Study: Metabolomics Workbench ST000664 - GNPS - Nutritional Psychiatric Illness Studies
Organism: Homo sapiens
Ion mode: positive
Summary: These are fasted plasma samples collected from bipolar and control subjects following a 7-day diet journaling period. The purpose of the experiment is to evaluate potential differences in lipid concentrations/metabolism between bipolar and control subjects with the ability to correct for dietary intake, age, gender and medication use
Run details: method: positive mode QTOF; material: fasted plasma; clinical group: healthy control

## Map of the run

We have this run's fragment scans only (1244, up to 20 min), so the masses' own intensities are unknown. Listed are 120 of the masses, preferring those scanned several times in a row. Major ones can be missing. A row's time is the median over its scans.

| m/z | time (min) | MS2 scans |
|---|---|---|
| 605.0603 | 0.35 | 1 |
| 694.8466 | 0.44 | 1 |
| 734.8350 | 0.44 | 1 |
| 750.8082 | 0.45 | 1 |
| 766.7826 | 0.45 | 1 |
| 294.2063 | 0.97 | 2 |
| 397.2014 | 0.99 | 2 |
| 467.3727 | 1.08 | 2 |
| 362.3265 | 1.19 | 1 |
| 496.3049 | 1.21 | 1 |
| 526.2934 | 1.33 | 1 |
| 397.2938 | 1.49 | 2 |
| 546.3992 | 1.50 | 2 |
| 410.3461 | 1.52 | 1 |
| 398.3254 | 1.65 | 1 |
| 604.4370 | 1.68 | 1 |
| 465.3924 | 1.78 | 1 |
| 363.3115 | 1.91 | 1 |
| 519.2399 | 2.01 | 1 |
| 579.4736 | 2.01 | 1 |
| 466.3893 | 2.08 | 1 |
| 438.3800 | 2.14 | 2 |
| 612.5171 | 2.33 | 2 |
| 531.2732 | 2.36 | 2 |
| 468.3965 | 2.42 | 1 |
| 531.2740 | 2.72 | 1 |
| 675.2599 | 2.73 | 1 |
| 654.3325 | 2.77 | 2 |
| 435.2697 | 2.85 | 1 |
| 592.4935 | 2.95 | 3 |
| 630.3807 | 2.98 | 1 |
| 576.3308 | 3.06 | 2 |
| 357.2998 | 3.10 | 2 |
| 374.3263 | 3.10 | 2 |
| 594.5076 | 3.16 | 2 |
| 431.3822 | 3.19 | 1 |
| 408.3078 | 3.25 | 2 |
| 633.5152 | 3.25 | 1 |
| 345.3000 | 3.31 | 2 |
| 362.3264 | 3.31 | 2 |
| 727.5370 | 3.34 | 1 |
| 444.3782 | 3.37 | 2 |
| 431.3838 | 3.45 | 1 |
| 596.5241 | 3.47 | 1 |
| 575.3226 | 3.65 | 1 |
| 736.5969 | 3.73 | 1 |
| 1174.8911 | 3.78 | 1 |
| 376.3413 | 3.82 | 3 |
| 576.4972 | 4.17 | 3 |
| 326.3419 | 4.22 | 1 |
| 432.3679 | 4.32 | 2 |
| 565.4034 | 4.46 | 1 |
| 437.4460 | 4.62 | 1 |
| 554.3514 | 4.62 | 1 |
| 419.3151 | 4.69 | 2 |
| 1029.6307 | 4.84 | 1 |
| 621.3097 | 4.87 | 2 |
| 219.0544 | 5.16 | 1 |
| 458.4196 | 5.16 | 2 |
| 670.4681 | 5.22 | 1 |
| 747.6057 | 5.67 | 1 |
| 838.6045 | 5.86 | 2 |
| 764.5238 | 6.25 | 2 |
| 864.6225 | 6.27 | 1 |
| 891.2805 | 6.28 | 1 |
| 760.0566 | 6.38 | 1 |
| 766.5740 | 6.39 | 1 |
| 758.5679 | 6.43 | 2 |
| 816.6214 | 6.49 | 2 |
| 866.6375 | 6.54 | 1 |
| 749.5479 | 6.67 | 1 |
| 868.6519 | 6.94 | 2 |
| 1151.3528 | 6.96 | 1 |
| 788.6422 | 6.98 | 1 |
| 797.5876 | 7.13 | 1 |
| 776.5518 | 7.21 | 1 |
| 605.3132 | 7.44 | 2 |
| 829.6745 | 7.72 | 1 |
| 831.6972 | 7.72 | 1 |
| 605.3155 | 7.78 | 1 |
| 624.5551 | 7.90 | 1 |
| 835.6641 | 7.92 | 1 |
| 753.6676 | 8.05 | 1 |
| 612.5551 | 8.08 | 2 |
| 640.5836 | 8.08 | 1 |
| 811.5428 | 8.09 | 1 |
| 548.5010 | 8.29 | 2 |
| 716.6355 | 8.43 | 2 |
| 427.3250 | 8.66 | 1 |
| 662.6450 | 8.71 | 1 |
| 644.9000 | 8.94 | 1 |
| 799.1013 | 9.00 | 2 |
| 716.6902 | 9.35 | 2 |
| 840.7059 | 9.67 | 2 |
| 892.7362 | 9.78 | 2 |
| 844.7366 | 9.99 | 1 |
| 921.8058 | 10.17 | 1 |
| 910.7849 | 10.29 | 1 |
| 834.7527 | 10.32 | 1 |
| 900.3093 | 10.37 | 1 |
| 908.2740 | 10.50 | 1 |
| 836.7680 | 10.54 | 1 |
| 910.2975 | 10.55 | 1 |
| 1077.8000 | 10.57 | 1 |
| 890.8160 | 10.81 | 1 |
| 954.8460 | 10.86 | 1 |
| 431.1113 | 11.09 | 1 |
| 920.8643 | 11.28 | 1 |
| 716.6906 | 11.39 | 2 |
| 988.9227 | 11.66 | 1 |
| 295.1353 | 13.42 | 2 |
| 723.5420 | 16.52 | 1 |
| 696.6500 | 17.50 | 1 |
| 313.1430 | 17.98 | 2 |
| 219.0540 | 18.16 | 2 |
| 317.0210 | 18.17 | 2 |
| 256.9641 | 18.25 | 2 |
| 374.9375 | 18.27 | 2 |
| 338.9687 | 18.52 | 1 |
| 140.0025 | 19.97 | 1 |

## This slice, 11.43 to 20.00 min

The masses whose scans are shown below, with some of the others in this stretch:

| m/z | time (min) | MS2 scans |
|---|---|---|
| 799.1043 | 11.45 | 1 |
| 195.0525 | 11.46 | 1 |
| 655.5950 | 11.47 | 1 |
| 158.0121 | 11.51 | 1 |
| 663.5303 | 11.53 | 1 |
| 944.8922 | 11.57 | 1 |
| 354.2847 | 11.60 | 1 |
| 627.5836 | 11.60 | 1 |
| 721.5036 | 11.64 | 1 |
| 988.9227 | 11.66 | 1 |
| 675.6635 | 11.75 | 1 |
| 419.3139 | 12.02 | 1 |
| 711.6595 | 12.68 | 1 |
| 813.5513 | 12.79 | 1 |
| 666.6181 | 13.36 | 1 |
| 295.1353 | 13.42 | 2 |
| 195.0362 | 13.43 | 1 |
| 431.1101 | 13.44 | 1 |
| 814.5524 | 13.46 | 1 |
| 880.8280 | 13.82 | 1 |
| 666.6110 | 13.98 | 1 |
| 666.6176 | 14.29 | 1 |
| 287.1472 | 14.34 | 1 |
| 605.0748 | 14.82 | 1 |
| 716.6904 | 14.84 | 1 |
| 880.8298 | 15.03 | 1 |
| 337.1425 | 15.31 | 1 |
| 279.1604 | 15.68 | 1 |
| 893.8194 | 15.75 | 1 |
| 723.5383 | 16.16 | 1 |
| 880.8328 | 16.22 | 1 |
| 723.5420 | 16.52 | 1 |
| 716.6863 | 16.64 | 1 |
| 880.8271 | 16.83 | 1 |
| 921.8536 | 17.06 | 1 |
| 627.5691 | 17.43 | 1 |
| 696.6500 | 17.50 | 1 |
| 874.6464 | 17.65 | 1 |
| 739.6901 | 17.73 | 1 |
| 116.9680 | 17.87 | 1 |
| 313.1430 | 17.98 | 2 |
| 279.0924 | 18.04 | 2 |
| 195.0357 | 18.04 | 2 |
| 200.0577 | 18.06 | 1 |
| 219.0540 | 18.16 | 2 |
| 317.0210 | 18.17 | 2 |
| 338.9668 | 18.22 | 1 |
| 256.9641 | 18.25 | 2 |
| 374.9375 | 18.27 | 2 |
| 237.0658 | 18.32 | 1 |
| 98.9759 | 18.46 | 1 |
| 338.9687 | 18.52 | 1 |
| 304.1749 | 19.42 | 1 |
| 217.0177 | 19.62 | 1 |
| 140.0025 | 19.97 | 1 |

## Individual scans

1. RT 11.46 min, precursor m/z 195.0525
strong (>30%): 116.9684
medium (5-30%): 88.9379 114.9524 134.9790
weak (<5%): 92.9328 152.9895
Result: Likely inorganic or metal-containing ion. (p = 0.80)

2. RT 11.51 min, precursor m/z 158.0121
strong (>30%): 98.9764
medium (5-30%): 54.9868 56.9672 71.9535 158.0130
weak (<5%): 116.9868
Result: Likely inorganic or metal-containing ion. (p = 0.80)

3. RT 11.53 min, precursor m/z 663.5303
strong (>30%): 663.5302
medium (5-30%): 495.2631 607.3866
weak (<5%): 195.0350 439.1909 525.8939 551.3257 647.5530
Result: Ion formula probably C39H76KO5+. This ion alone may not settle the call.

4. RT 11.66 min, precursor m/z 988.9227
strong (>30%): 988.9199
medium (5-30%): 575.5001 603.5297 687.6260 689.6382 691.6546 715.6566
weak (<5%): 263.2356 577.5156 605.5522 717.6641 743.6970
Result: Level 4: C63H122NO6+.
Peaks:
605.5522: C39H73O4+
687.6260: C45H83O4+
689.6382: C44H83NO4+•
715.6566: C47H87O4+
988.9199: precursor

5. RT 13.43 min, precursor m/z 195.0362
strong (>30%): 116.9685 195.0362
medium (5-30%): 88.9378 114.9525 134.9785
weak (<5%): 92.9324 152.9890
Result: Likely inorganic or metal-containing ion. (p = 0.80)

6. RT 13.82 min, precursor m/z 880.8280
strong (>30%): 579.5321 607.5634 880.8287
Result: Ion C55H110NO6+, likely [M+NH4]+ of C55H106O6; structure open. (p = 1.00). Likely class: Glycerolipids.
Peaks:
579.5321: C37H71O4+
607.5634: C39H75O4+
880.8287: precursor

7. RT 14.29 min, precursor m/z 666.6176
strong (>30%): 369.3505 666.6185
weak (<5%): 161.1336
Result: Lipid: CE 18:2 (C45H76O2, [M+NH4]+).
Peaks:
369.3505: C27H45+
666.6185: precursor

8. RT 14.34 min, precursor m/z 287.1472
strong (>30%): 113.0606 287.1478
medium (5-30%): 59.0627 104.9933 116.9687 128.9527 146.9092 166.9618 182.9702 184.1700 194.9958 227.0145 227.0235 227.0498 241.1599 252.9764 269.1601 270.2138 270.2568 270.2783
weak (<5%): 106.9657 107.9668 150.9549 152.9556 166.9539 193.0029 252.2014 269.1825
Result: Ion formula probably C14H23O6+.

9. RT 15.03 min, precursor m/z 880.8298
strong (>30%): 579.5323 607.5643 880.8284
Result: [M+NH4]+ of TG 52:0, C55H106O6 (rule-based lipid annotation).
Peaks:
579.5323: C37H71O4+
607.5643: C39H75O4+
880.8284: precursor

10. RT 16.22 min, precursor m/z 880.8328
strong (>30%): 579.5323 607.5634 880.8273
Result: [M+NH4]+ of TG 52:0, C55H106O6 (rule-based lipid annotation).
Peaks:
579.5323: C37H71O4+
607.5634: C39H75O4+
880.8273: precursor

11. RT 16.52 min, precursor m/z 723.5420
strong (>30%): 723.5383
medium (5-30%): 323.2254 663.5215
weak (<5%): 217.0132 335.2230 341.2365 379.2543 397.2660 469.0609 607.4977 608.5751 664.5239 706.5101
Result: Losses from the precursor: C2H4O2 to 663.5215. Formula candidates: C41H76N2O6P+ 0.10. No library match.

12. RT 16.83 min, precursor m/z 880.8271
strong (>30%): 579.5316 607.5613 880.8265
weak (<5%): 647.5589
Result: [M+NH4]+ of TG 52:0, C55H106O6 (rule-based lipid annotation). Only the total of carbons and double bonds is known.

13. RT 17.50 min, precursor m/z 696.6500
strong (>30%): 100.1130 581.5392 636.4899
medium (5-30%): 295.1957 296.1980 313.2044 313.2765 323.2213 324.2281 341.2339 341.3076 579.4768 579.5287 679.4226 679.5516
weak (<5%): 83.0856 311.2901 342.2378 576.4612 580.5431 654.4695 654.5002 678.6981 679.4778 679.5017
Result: Ion formula probably C43H86NO5+. (p = 0.64).
Ranked candidates for C43H85NO5 [M+H]+:
12% CC(C)CCC(COC(=O)CCCCCCCC(CCCCCCCC(=O)OCC(CCC(C)C)C(C)C)OCCCCN(C)C)C(C)C
4% CCCCCCCCCCCCCCCCCC(=O)OCC(COCCN(CC)CC)OC(=O)CCCCCCCCCCCCCCC (in silico)
84% other
Peaks:
83.0856: C6H11+
100.1130: C6H14N+
296.1980: C17H28O4+•
323.2213: C19H31O4+
324.2281: C19H32O4+•
341.2339: C19H33O5+
341.3076: C21H41O3+

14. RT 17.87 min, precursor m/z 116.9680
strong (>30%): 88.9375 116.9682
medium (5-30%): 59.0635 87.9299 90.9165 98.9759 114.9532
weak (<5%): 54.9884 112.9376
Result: Likely inorganic or metal-containing ion. (p = 0.80)

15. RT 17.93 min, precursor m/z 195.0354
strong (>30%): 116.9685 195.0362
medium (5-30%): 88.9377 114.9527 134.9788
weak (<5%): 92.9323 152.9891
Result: Likely inorganic or metal-containing ion. (p = 0.80)

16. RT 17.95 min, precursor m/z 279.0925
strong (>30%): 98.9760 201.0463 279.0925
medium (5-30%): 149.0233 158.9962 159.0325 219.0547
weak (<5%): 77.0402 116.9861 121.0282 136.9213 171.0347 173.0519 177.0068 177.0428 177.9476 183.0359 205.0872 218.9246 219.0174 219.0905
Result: Triphenylphosphine oxide, O=P(c1ccccc1)(c1ccccc1)c1ccccc1 or a close isomer (C18H15OP, [M+H]+).

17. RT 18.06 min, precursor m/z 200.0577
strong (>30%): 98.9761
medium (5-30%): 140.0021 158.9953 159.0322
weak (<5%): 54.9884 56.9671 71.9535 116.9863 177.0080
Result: Likely calcium adduct ion: CaC7H14NO3+. (p = 0.58)

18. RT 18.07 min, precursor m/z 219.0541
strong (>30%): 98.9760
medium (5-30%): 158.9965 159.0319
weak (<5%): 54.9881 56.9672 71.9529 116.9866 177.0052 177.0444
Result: Likely metal adduct ion. (p = 0.60)

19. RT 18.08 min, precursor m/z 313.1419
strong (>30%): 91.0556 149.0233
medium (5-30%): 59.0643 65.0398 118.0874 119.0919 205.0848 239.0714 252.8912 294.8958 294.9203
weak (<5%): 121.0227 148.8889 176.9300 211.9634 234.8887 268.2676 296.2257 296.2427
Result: Fragments with one fitting formula: 118.0874 C5H12NO2+, 91.0556 C7H7+, 65.0398 C5H5+. Formula candidates: C14H22ClN4O2+ 0.09. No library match.

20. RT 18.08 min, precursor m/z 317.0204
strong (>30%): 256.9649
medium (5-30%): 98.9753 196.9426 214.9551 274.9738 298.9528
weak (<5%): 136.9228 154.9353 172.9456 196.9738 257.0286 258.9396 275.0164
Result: Likely inorganic or metal-containing ion. (p = 0.80)

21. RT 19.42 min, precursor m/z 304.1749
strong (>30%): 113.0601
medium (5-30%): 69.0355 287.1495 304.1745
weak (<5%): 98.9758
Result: Composition C14H26NO6+; not identified further. (p = 1.00). Likely class: Carboxylic acids and derivatives.
Peaks:
113.0601: C6H9O2+
287.1495: C14H23O6+ (loss of NH3)
304.1745: precursor

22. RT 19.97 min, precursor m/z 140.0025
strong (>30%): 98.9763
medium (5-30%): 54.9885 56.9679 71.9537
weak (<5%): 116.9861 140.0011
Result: Likely inorganic or metal-containing ion. (p = 0.80)

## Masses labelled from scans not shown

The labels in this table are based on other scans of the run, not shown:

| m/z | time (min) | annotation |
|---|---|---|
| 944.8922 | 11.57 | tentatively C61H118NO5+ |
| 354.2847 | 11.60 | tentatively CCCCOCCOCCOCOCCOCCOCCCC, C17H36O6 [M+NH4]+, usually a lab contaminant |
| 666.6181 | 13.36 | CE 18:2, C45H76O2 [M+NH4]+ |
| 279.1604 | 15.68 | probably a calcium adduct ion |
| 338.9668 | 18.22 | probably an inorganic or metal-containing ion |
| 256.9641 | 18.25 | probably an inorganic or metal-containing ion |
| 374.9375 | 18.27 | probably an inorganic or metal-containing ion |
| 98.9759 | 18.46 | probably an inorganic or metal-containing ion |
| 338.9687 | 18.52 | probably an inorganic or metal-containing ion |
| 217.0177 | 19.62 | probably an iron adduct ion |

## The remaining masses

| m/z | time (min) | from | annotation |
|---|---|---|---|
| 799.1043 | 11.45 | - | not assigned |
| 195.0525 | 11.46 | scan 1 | probably an inorganic or metal-containing ion |
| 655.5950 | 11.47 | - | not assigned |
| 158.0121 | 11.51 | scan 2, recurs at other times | probably an inorganic or metal-containing ion (perhaps background, or a peak's tail) |
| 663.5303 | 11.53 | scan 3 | tentatively C39H76KO5+ |
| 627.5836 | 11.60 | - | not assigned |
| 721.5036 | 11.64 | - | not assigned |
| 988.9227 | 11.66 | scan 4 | C63H122NO6+ |
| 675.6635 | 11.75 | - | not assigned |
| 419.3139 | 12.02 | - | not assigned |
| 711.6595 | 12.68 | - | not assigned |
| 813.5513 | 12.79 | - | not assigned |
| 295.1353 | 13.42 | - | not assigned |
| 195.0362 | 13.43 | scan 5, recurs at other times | probably an inorganic or metal-containing ion (perhaps background, or a peak's tail) |
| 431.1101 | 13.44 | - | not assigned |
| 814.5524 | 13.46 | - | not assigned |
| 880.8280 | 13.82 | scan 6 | probably C55H106O6 [M+NH4]+ |
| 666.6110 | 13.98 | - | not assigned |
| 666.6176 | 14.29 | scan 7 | CE 18:2, C45H76O2 [M+NH4]+ |
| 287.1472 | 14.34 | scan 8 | tentatively C14H23O6+ |
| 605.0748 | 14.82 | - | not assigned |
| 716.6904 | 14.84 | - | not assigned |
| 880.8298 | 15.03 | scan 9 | TG 52:0, C55H106O6 [M+NH4]+ |
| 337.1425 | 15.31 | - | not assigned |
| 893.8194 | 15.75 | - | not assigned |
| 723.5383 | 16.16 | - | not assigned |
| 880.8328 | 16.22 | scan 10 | TG 52:0, C55H106O6 [M+NH4]+ |
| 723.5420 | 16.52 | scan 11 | not assigned |
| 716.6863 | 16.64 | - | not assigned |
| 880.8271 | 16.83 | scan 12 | TG 52:0, C55H106O6 [M+NH4]+ |
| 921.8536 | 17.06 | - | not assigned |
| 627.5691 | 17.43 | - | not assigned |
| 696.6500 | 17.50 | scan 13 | tentatively C43H86NO5+ |
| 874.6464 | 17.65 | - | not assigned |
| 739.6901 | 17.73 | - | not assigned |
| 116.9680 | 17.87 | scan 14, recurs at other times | probably an inorganic or metal-containing ion (perhaps background, or a peak's tail) |
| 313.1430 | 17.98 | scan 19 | not assigned |
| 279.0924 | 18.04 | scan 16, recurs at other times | likely Triphenylphosphine oxide or an isomer, C18H15OP [M+H]+, usually a lab contaminant (perhaps background, or a peak's tail) |
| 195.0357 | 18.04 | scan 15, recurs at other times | probably an inorganic or metal-containing ion (perhaps background, or a peak's tail) |
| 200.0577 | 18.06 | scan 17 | probably a calcium adduct ion |
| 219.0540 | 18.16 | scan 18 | probably a metal adduct ion |
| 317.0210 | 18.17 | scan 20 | probably an inorganic or metal-containing ion |
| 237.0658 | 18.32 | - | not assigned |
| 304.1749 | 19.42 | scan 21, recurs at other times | C14H26NO6+ (perhaps background, or a peak's tail) |
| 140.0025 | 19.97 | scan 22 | probably an inorganic or metal-containing ion |